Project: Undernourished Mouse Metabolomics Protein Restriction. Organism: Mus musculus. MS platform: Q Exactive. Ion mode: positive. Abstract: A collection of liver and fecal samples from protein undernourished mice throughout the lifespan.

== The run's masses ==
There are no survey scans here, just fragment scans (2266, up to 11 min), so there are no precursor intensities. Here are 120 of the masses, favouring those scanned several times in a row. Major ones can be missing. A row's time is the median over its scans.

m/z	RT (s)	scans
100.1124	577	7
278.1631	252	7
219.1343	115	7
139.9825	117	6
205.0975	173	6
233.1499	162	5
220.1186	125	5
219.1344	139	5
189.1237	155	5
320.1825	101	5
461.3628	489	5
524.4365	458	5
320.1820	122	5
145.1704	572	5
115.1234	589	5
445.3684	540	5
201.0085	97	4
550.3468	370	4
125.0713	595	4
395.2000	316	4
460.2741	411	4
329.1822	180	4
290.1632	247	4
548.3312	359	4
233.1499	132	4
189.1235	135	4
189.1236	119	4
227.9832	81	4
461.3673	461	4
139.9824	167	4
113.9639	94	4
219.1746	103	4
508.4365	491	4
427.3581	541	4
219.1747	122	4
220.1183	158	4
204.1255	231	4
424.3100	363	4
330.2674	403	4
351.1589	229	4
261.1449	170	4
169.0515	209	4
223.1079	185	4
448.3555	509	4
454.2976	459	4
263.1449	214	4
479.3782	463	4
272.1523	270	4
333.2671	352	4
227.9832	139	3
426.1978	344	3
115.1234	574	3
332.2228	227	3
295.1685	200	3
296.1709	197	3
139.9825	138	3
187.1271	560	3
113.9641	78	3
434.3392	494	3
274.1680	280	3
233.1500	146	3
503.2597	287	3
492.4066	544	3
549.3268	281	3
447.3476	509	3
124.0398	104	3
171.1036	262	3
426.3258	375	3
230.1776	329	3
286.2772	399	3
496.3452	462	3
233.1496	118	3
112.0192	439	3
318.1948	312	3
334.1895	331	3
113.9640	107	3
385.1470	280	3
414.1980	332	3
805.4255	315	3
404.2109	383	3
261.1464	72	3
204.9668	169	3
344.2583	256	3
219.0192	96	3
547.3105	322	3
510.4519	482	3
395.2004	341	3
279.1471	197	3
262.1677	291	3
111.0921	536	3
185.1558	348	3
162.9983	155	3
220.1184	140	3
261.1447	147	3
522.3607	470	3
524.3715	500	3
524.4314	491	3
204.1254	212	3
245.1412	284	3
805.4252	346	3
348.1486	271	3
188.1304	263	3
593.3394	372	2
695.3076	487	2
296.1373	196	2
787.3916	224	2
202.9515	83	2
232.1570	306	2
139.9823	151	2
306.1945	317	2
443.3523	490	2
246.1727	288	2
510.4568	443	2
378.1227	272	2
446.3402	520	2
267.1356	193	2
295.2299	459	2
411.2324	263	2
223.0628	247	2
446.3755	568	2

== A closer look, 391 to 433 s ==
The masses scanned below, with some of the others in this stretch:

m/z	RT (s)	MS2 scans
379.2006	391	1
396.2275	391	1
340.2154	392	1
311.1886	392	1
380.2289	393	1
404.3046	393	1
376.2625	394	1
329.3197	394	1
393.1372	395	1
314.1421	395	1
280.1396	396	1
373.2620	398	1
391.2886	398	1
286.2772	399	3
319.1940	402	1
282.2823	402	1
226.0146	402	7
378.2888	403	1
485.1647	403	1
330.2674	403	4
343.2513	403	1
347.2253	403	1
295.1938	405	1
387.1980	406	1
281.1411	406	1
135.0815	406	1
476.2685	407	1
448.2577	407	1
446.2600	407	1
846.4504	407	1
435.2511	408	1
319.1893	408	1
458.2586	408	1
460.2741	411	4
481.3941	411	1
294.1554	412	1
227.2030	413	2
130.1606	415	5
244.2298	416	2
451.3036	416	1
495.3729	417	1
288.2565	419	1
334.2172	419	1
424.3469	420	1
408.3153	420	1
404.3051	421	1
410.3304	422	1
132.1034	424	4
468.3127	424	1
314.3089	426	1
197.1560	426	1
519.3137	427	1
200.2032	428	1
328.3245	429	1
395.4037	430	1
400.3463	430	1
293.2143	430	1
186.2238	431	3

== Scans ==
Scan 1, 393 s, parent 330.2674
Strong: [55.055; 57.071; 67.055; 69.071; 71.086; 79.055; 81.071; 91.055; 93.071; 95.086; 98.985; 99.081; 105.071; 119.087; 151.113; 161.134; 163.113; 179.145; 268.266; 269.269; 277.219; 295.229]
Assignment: Ion formula C18H36NO4+; adduct and structure open.
Assigned peaks:
- 55.055: C4H7+
- 57.071: C4H9+
- 67.055: C5H7+
- 69.071: C5H9+
- 71.086: C5H11+
- 79.055: C6H7+
- 81.071: C6H9+
- 91.055: C7H7+
- 93.071: C7H9+
- 95.086: C7H11+
- 99.081: C6H11O+
- 105.071: C8H9+
- 119.087: C9H11+
- 151.113: C10H15O+
- 161.134: C12H17+
- 163.113: C11H15O+
- 179.145: C12H19O+
- 268.266: C17H34NO+ loss of CH2O3
- 277.219: C18H29O2+ loss of 2 H2O + NH3
- 295.229: C18H31O3+ loss of H2O + NH3

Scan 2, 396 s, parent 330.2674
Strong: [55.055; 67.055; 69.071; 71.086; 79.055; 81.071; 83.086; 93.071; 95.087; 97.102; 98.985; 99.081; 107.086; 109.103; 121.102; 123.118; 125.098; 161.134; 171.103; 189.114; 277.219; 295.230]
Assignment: C18H36NO4+; most likely C18H32O4 as [M+NH4]+. No structure assigned. Likely class: Fatty Acyls.
Assigned peaks:
- 55.055: C4H7+
- 67.055: C5H7+
- 69.071: C5H9+
- 71.086: C5H11+
- 79.055: C6H7+
- 81.071: C6H9+
- 83.086: C6H11+
- 93.071: C7H9+
- 95.087: C7H11+
- 97.102: C7H13+
- 99.081: C6H11O+
- 107.086: C8H11+
- 109.103: C8H13+
- 121.102: C9H13+
- 123.118: C9H15+
- 125.098: C8H13O+
- 161.134: C12H17+
- 171.103: C9H15O3+
- 189.114: C9H17O4+
- 277.219: C18H29O2+ loss of 2 H2O + NH3
- 295.230: C18H31O3+ loss of H2O + NH3

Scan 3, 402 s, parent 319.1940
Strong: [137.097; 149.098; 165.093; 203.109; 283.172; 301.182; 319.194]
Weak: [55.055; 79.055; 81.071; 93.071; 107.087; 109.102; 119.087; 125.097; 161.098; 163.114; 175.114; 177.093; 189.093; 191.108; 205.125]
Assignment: C19H27O4+; most likely C19H26O4 as [M+H]+. No structure assigned.
Assigned peaks:
- 55.055: C4H7+
- 93.071: C7H9+
- 107.087: C8H11+
- 109.102: C8H13+
- 119.087: C9H11+
- 137.097: C9H13O+
- 149.098: C10H13O+
- 165.093: C10H13O2+
- 177.093: C11H13O2+
- 189.093: C12H13O2+
- 203.109: C13H15O2+
- 283.172: C19H23O2+ loss of 2 H2O
- 301.182: C19H25O3+ loss of H2O
- 319.194: C19H27O4+ (precursor)
Chance of each structure for C19H26O4 [M+H]+:
- Cc1c(C)c2c(c(C)c1O)C=CC(C)(CCCC(C)C(=O)O)O2 (in silico) (0.12)
- not listed (0.88)

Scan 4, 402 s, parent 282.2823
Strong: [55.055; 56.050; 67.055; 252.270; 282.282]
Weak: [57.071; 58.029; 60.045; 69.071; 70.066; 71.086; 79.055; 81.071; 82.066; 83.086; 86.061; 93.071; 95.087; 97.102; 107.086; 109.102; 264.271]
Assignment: Ion formula C18H36NO+; adduct and structure open. This scan alone may not settle the call.
Assigned peaks:
- 55.055: C4H7+
- 56.050: C3H6N+
- 57.071: C4H9+
- 58.029: C2H4NO+
- 60.045: C2H6NO+
- 67.055: C5H7+
- 69.071: C5H9+
- 70.066: C4H8N+
- 71.086: C5H11+
- 79.055: C6H7+
- 81.071: C6H9+
- 82.066: C5H8N+
- 83.086: C6H11+
- 86.061: C4H8NO+
- 93.071: C7H9+
- 95.087: C7H11+
- 97.102: C7H13+
- 107.086: C8H11+
- 109.102: C8H13+
- 252.270: C17H34N+ loss of CH2O
- 264.271: C18H34N+ loss of H2O
- 282.282: C18H36NO+ (precursor)

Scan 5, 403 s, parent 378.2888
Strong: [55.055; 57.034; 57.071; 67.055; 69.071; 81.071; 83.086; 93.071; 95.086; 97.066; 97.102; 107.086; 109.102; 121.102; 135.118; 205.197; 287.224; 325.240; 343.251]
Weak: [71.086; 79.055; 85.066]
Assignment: A weak lead: MG 16:1;O2, C19H36O6, [M+NH4]+.
Assigned peaks:
- 55.055: C4H7+
- 57.034: C3H5O+
- 57.071: C4H9+
- 67.055: C5H7+
- 69.071: C5H9+
- 71.086: C5H11+
- 79.055: C6H7+
- 81.071: C6H9+
- 83.086: C6H11+
- 85.066: C5H9O+
- 93.071: C7H9+
- 95.086: C7H11+
- 97.066: C6H9O+
- 97.102: C7H13+
- 107.086: C8H11+
- 109.102: C8H13+
- 121.102: C9H13+
- 135.118: C10H15+
- 205.197: C15H25+
- 287.224: C16H31O4+ loss of C3H9NO2
- 325.240: C19H33O4+ loss of 2 H2O + NH3
- 343.251: C19H35O5+ loss of H2O + NH3

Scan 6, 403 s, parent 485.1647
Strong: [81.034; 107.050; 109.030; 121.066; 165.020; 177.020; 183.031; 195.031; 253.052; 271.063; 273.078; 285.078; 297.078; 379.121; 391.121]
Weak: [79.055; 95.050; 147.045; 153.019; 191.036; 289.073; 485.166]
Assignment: C29H25O7+; most likely C29H24O7 as [M+H]+. No structure assigned. This scan alone may not settle the call.
Assigned peaks:
- 79.055: C6H7+
- 81.034: C5H5O+
- 95.050: C6H7O+
- 107.050: C7H7O+
- 109.030: C6H5O2+
- 121.066: C8H9O+
- 147.045: C9H7O2+
- 153.019: C7H5O4+
- 165.020: C8H5O4+
- 177.020: C9H5O4+
- 183.031: C8H7O5+
- 191.036: C10H7O4+
- 195.031: C9H7O5+
- 253.052: C15H9O4+
- 271.063: C15H11O5+
- 273.078: C15H13O5+
- 285.078: C16H13O5+
- 289.073: C15H13O6+
- 297.078: C17H13O5+
- 379.121: C22H19O6+
- 391.121: C23H19O6+ loss of C6H6O
- 485.166: C29H25O7+ (precursor)

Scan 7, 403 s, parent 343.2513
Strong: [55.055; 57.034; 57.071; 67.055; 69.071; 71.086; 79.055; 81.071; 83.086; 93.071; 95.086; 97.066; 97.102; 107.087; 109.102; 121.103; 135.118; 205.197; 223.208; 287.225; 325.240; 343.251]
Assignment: Elutes with scan 5, and the two masses fit one molecule, C19H36O6, as [M+NH4]+ there and [M+H-H2O]+ here. That would make the ion C19H35O5+.
Assigned peaks:
- 55.055: C4H7+
- 57.034: C3H5O+
- 57.071: C4H9+
- 67.055: C5H7+
- 69.071: C5H9+
- 71.086: C5H11+
- 79.055: C6H7+
- 81.071: C6H9+
- 83.086: C6H11+
- 93.071: C7H9+
- 95.086: C7H11+
- 97.066: C6H9O+
- 97.102: C7H13+
- 107.087: C8H11+
- 109.102: C8H13+
- 121.103: C9H13+
- 135.118: C10H15+
- 205.197: C15H25+
- 223.208: C15H27O+
- 287.225: C16H31O4+ loss of C3H4O
- 325.240: C19H33O4+ loss of H2O
- 343.251: C19H35O5+ (precursor)

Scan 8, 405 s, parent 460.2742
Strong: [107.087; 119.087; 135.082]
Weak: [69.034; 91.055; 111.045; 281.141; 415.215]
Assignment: Ion formula probably C26H38NO6+. This scan alone may not settle the call.
Assigned peaks:
- 69.034: C4H5O+
- 107.087: C8H11+
- 119.087: C9H11+
- 135.082: C9H11O+
- 415.215: C24H31O6+ loss of C2H7N

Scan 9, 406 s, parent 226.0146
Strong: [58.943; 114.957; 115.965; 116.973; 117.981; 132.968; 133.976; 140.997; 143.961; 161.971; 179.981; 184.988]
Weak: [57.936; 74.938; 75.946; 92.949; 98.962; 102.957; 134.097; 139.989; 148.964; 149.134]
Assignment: Likely inorganic or metal-containing ion.

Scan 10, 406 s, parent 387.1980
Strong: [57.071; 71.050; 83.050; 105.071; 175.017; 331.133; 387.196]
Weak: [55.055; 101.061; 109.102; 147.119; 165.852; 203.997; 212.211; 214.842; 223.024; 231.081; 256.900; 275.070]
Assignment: Neutral losses: C4H8 to 331.133. By mass alone: 57.071 C4H9+, 55.055 C4H7+. Ranked ion formulas (unconfirmed): C26H27O3+ 0.48. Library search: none.

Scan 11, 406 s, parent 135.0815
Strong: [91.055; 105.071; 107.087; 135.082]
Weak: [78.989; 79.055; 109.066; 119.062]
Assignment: C9H11O+; most likely C9H10O as [M+H]+. No structure assigned. This scan alone may not settle the call.
Assigned peaks:
- 79.055: C6H7+ loss of C3H4O
- 91.055: C7H7+ loss of C2H4O
- 105.071: C8H9+ loss of CH2O
- 107.087: C8H11+ loss of CO
- 109.066: C7H9O+ loss of C2H2
- 135.082: C9H11O+ (precursor)
Chance of each structure for C9H10O [M+H]+:
- 3,4-Dimethylbenzaldehyde, Cc1ccc(C=O)cc1C (0.12)
- 2,4-Dimethylbenzaldehyde, Cc1ccc(C=O)c(C)c1 (0.06)
- 3,5-Dimethylbenzaldehyde, Cc1cc(C)cc(C=O)c1 (0.04)
- not listed (0.78)

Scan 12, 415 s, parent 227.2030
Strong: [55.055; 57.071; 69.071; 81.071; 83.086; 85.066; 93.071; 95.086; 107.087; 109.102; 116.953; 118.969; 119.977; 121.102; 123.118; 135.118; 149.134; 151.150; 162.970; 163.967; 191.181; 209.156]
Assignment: C14H27O2+; most likely C14H26O2 as [M+H]+. No structure assigned.
Assigned peaks:
- 55.055: C4H7+
- 57.071: C4H9+
- 69.071: C5H9+
- 81.071: C6H9+
- 83.086: C6H11+
- 85.066: C5H9O+
- 93.071: C7H9+
- 95.086: C7H11+
- 107.087: C8H11+
- 109.102: C8H13+
- 121.102: C9H13+
- 123.118: C9H15+
- 149.134: C11H17+
- 151.150: C11H19+ loss of C3H8O2
- 191.181: C14H23+ loss of 2 H2O

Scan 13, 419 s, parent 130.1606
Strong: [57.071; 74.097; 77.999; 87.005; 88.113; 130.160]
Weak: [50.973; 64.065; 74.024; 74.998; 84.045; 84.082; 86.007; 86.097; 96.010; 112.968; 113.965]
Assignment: Ion formula C8H20N+; adduct and structure open. This scan alone may not settle the call.

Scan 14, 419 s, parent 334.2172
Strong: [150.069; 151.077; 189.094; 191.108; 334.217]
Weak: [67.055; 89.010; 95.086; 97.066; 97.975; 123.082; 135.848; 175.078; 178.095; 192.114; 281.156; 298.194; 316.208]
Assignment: By mass alone: 95.086 C7H11+, 67.055 C5H7+. No confident formula. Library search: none.

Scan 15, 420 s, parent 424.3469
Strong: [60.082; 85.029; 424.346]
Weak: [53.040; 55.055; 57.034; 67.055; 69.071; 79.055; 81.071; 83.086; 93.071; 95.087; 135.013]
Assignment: Ion formula probably C25H46NO4+. This scan alone may not settle the call.
Assigned peaks:
- 55.055: C4H7+
- 60.082: C3H10N+
- 69.071: C5H9+
- 81.071: C6H9+
- 83.086: C6H11+
- 85.029: C4H5O2+
- 95.087: C7H11+
- 424.346: C25H46NO4+ (precursor)

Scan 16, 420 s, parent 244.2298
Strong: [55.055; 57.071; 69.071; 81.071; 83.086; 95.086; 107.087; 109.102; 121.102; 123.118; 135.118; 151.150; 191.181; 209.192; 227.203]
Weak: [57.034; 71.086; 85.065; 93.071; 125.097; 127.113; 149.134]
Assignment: Appears at about the same time as scan 12, and the two masses fit one molecule, C14H26O2, as [M+H]+ there and [M+NH4]+ here. The ion is then C14H30NO2+.
Assigned peaks:
- 55.055: C4H7+
- 57.034: C3H5O+
- 57.071: C4H9+
- 69.071: C5H9+
- 71.086: C5H11+
- 81.071: C6H9+
- 83.086: C6H11+
- 85.065: C5H9O+
- 93.071: C7H9+
- 95.086: C7H11+
- 107.087: C8H11+
- 109.102: C8H13+
- 121.102: C9H13+
- 123.118: C9H15+
- 125.097: C8H13O+
- 127.113: C8H15O+
- 149.134: C11H17+
- 151.150: C11H19+
- 191.181: C14H23+ loss of 2 H2O + NH3
- 209.192: C14H25O+ loss of H2O + NH3
- 227.203: C14H27O2+ loss of NH3

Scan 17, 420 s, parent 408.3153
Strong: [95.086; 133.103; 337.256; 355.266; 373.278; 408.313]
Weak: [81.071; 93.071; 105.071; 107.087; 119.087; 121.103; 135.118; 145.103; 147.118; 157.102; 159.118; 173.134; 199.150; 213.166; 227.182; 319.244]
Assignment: C24H42NO4+; most likely C24H38O4 as [M+NH4]+. No structure assigned. Likely class: Steroids and steroid derivatives.
Assigned peaks:
- 81.071: C6H9+
- 93.071: C7H9+
- 95.086: C7H11+
- 105.071: C8H9+
- 107.087: C8H11+
- 119.087: C9H11+
- 121.103: C9H13+
- 133.103: C10H13+
- 135.118: C10H15+
- 145.103: C11H13+
- 147.118: C11H15+
- 157.102: C12H13+
- 159.118: C12H15+
- 173.134: C13H17+
- 199.150: C15H19+
- 213.166: C16H21+
- 319.244: C24H31+
- 337.256: C24H33O+
- 355.266: C24H35O2+ loss of 2 H2O + NH3
- 373.278: C24H37O3+ loss of H2O + NH3
- 408.313: C24H42NO4+ (precursor)
Chance of each structure for C24H38O4 [M+NH4]+:
- 7alpha-hydroxy-3-oxo-5beta-cholan-24-oate, CC(CCC(=O)O)C1CCC2C3C(O)CC4CC(=O)CCC4(C)C3CCC12C (0.24)
- 12alpha-hydroxy-3-oxo-5beta-cholan-24-oate, CC(CCC(=O)O)C1CCC2C3CCC4CC(=O)CCC4(C)C3CC(O)C12C (0.22)
- CC(CCC(=O)O)C1CCC2C3CC(=O)C4CC(O)CCC4(C)C3CCC12C (0.11)
- 1alpha-Hydroxy-3-oxo-5beta-cholan-24-oic Acid, CC(CCC(=O)O)C1CCC2C3CCC4CC(=O)CC(O)C4(C)C3CCC12C (0.04)
- 7-Ketoisodeoxycholic acid, CC(CCC(=O)O)C1CCC2C3C(=O)CC4CCCCC4(C)C3CC(O)C12C (0.04)
- not listed (0.35)

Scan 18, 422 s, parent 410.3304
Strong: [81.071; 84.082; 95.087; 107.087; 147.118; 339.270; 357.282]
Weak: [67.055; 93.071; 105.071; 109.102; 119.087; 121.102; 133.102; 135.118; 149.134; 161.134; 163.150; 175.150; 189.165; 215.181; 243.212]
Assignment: Ion formula probably C24H44NO4+. This scan alone may not settle the call.
Assigned peaks:
- 67.055: C5H7+
- 81.071: C6H9+
- 93.071: C7H9+
- 95.087: C7H11+
- 105.071: C8H9+
- 107.087: C8H11+
- 109.102: C8H13+
- 119.087: C9H11+
- 121.102: C9H13+
- 133.102: C10H13+
- 135.118: C10H15+
- 147.118: C11H15+
- 149.134: C11H17+
- 161.134: C12H17+
- 163.150: C12H19+
- 175.150: C13H19+
- 189.165: C14H21+
- 215.181: C16H23+
- 339.270: C24H35O+
- 357.282: C24H37O2+ loss of 2 H2O + NH3

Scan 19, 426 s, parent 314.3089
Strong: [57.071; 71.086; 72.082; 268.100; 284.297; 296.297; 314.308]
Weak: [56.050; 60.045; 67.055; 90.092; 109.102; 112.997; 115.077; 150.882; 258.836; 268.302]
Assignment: Ion formula probably C19H40NO2+. This scan alone may not settle the call.
Assigned peaks:
- 56.050: C3H6N+
- 57.071: C4H9+
- 60.045: C2H6NO+
- 67.055: C5H7+
- 71.086: C5H11+
- 72.082: C4H10N+
- 90.092: C4H12NO+
- 109.102: C8H13+
- 115.077: C6H11O2+
- 268.302: C18H38N+ loss of CH2O2
- 284.297: C18H38NO+ loss of CH2O
- 296.297: C19H38NO+ loss of H2O
- 314.308: C19H40NO2+ (precursor)

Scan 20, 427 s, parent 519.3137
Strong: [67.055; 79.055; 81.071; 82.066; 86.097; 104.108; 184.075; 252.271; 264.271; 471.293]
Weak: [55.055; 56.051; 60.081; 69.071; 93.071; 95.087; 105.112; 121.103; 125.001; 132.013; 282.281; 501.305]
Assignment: By mass alone: 121.103 C9H13+, 104.108 C5H14NO+, 95.087 C7H11+, 93.071 C7H9+, 86.097 C5H12N+, 82.066 C5H8N+, 81.071 C6H9+, 69.071 C5H9+, 67.055 C5H7+, 60.081 C3H10N+, 56.051 C3H6N+, 55.055 C4H7+. No confident formula. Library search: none.

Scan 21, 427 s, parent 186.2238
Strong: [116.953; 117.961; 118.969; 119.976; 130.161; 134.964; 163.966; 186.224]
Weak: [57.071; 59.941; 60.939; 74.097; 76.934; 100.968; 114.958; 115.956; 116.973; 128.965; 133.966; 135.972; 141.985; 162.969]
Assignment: Ion formula C12H28N+; adduct and structure open. This scan alone may not settle the call. Some main peaks are unassigned, so the spectrum may be mixed.

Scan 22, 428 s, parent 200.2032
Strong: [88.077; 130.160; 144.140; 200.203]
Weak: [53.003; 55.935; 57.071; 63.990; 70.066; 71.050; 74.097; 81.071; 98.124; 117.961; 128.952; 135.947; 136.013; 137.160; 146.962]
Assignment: C12H26NO+; most likely C12H25NO as [M+H]+. No structure assigned. This scan alone may not settle the call.
Assigned peaks:
- 57.071: C4H9+
- 70.066: C4H8N+
- 71.050: C4H7O+
- 74.097: C4H12N+
- 81.071: C6H9+
- 88.077: C4H10NO+
- 130.160: C8H20N+ loss of C4H6O
- 144.140: C8H18NO+ loss of C4H8
- 200.203: C12H26NO+ (precursor)
Chance of each structure for C12H25NO [M+H]+:
- N,N-dibutylbutanamide, CCCCN(CCCC)C(=O)CCC (0.35)
- not listed (0.65)

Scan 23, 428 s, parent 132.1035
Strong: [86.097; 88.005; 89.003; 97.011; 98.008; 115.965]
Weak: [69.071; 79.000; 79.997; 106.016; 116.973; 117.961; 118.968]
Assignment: Ion formula C6H14NO2+; adduct and structure open. This scan alone may not settle the call. Some main peaks are unassigned, so the spectrum may be mixed.

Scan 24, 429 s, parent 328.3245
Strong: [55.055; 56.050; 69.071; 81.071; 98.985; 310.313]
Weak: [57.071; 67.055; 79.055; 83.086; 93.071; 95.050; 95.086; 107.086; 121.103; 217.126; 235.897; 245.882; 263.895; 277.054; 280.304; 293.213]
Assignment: C20H42NO2+; most likely C20H41NO2 as [M+H]+. No structure assigned. This scan alone may not settle the call.
Assigned peaks:
- 55.055: C4H7+
- 56.050: C3H6N+
- 57.071: C4H9+
- 67.055: C5H7+
- 69.071: C5H9+
- 79.055: C6H7+
- 81.071: C6H9+
- 83.086: C6H11+
- 93.071: C7H9+
- 95.050: C6H7O+
- 95.086: C7H11+
- 107.086: C8H11+
- 121.103: C9H13+
- 280.304: C19H38N+ loss of CH4O2
- 310.313: C20H40NO+ loss of H2O

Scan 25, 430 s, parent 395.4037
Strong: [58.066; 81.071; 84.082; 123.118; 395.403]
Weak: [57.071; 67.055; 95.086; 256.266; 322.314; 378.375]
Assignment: Tentatively N-(2,2,6,6-tetramethylpiperidin-4-yl)hexadecanamide, CCCCCCCCCCCCCCCC(=O)NC1CC(C)(C)NC(C)(C)C1 or a related isomer (C25H50N2O, [M+H]+). This scan alone may not settle the call.
Assigned peaks:
- 58.066: C3H8N+
- 81.071: C6H9+
- 84.082: C5H10N+
- 123.118: C9H15+
- 256.266: C16H34NO+
- 322.314: C21H40NO+ loss of C4H11N
- 378.375: C25H48NO+ loss of NH3
- 395.403: C25H51N2O+ (precursor)

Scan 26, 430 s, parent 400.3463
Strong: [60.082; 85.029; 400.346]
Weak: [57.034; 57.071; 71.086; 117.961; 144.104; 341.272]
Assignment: Ion formula C23H46NO4+; adduct and structure open. Likely class: Fatty Acyls.
Assigned peaks:
- 60.082: C3H10N+
- 85.029: C4H5O2+
- 341.272: C20H37O4+ loss of C3H9N
- 400.346: C23H46NO4+ (precursor)

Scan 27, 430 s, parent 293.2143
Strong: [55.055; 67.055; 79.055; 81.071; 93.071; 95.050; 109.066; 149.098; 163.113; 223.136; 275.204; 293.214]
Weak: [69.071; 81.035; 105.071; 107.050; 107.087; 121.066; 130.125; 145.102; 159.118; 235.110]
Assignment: Ion formula probably C18H29O3+. This scan alone may not settle the call.
Assigned peaks:
- 55.055: C4H7+
- 67.055: C5H7+
- 69.071: C5H9+
- 79.055: C6H7+
- 81.035: C5H5O+
- 81.071: C6H9+
- 93.071: C7H9+
- 95.050: C6H7O+
- 105.071: C8H9+
- 107.050: C7H7O+
- 107.087: C8H11+
- 109.066: C7H9O+
- 121.066: C8H9O+
- 145.102: C11H13+
- 149.098: C10H13O+
- 159.118: C12H15+
- 163.113: C11H15O+
- 223.136: C13H19O3+ loss of C5H10
- 275.204: C18H27O2+ loss of H2O
- 293.214: C18H29O3+ (precursor)

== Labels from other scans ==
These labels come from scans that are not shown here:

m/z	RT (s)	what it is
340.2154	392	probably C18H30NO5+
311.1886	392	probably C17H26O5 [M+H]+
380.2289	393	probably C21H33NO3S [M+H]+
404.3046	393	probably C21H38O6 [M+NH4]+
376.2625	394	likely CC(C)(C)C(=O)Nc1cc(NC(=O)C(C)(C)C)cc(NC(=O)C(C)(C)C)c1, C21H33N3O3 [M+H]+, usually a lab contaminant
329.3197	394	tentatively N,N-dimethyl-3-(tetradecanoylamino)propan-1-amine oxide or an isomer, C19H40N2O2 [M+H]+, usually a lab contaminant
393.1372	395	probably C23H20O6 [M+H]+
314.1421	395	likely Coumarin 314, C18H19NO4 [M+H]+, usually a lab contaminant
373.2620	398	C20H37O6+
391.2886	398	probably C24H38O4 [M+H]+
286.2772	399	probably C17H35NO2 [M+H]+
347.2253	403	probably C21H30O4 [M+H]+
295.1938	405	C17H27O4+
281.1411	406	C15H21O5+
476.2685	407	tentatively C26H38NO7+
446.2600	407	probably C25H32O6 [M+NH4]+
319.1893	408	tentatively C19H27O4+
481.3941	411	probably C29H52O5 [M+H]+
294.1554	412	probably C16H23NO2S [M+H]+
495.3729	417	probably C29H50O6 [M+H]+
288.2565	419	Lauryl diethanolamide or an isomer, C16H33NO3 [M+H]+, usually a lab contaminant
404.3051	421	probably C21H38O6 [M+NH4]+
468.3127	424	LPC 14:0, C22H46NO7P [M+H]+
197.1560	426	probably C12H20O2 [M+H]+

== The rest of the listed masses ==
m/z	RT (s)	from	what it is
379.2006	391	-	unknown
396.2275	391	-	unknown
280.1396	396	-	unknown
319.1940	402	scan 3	probably C19H26O4 [M+H]+
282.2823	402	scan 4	probably C18H36NO+
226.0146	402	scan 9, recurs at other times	probably an inorganic or metal-containing ion (perhaps background, or a peak's tail)
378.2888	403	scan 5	tentatively MG 16:1;O2, C19H36O6 [M+NH4]+
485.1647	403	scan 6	probably C29H24O7 [M+H]+
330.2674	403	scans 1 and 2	probably C18H32O4 [M+NH4]+
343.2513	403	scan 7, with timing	probably [M+H-H2O]+ of the molecule that gives 378.2888 (tentatively MG 16:1;O2)
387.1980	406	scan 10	unknown
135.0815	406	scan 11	probably C9H10O [M+H]+
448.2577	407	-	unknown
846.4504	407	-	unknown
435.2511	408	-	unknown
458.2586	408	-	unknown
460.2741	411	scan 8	tentatively C26H38NO6+
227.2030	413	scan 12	probably C14H26O2 [M+H]+
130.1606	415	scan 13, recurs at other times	probably C8H20N+ (perhaps background, or a peak's tail)
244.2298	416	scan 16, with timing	probably [M+NH4]+ of the molecule that gives 227.2030 (C14H26O2)
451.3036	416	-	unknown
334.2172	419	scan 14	unknown
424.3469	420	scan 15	tentatively C25H46NO4+
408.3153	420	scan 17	probably C24H38O4 [M+NH4]+
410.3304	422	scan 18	tentatively C24H44NO4+
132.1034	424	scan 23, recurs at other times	probably C6H14NO2+ (the spectrum may be mixed) (perhaps background, or a peak's tail)
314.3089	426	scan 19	tentatively C19H40NO2+
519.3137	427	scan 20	unknown
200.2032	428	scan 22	probably C12H25NO [M+H]+
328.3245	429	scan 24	probably C20H41NO2 [M+H]+
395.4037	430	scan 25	tentatively N-(2,2,6,6-tetramethylpiperidin-4-yl)hexadecanamide or an isomer, C25H50N2O [M+H]+, usually a lab contaminant
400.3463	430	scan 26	C23H46NO4+
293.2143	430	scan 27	tentatively C18H29O3+
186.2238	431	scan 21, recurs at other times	probably C12H28N+ (the spectrum may be mixed) (perhaps background, or a peak's tail)

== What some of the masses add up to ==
- At 403 s, 2 masses probably come from one molecule, tentatively MG 16:1;O2 (C19H36O6): 378.2888 [M+NH4]+ and 343.2513 [M+H-H2O]+.
- At 413 s, 2 masses probably come from one molecule, C14H26O2: 227.2030 [M+H]+ and 244.2298 [M+NH4]+.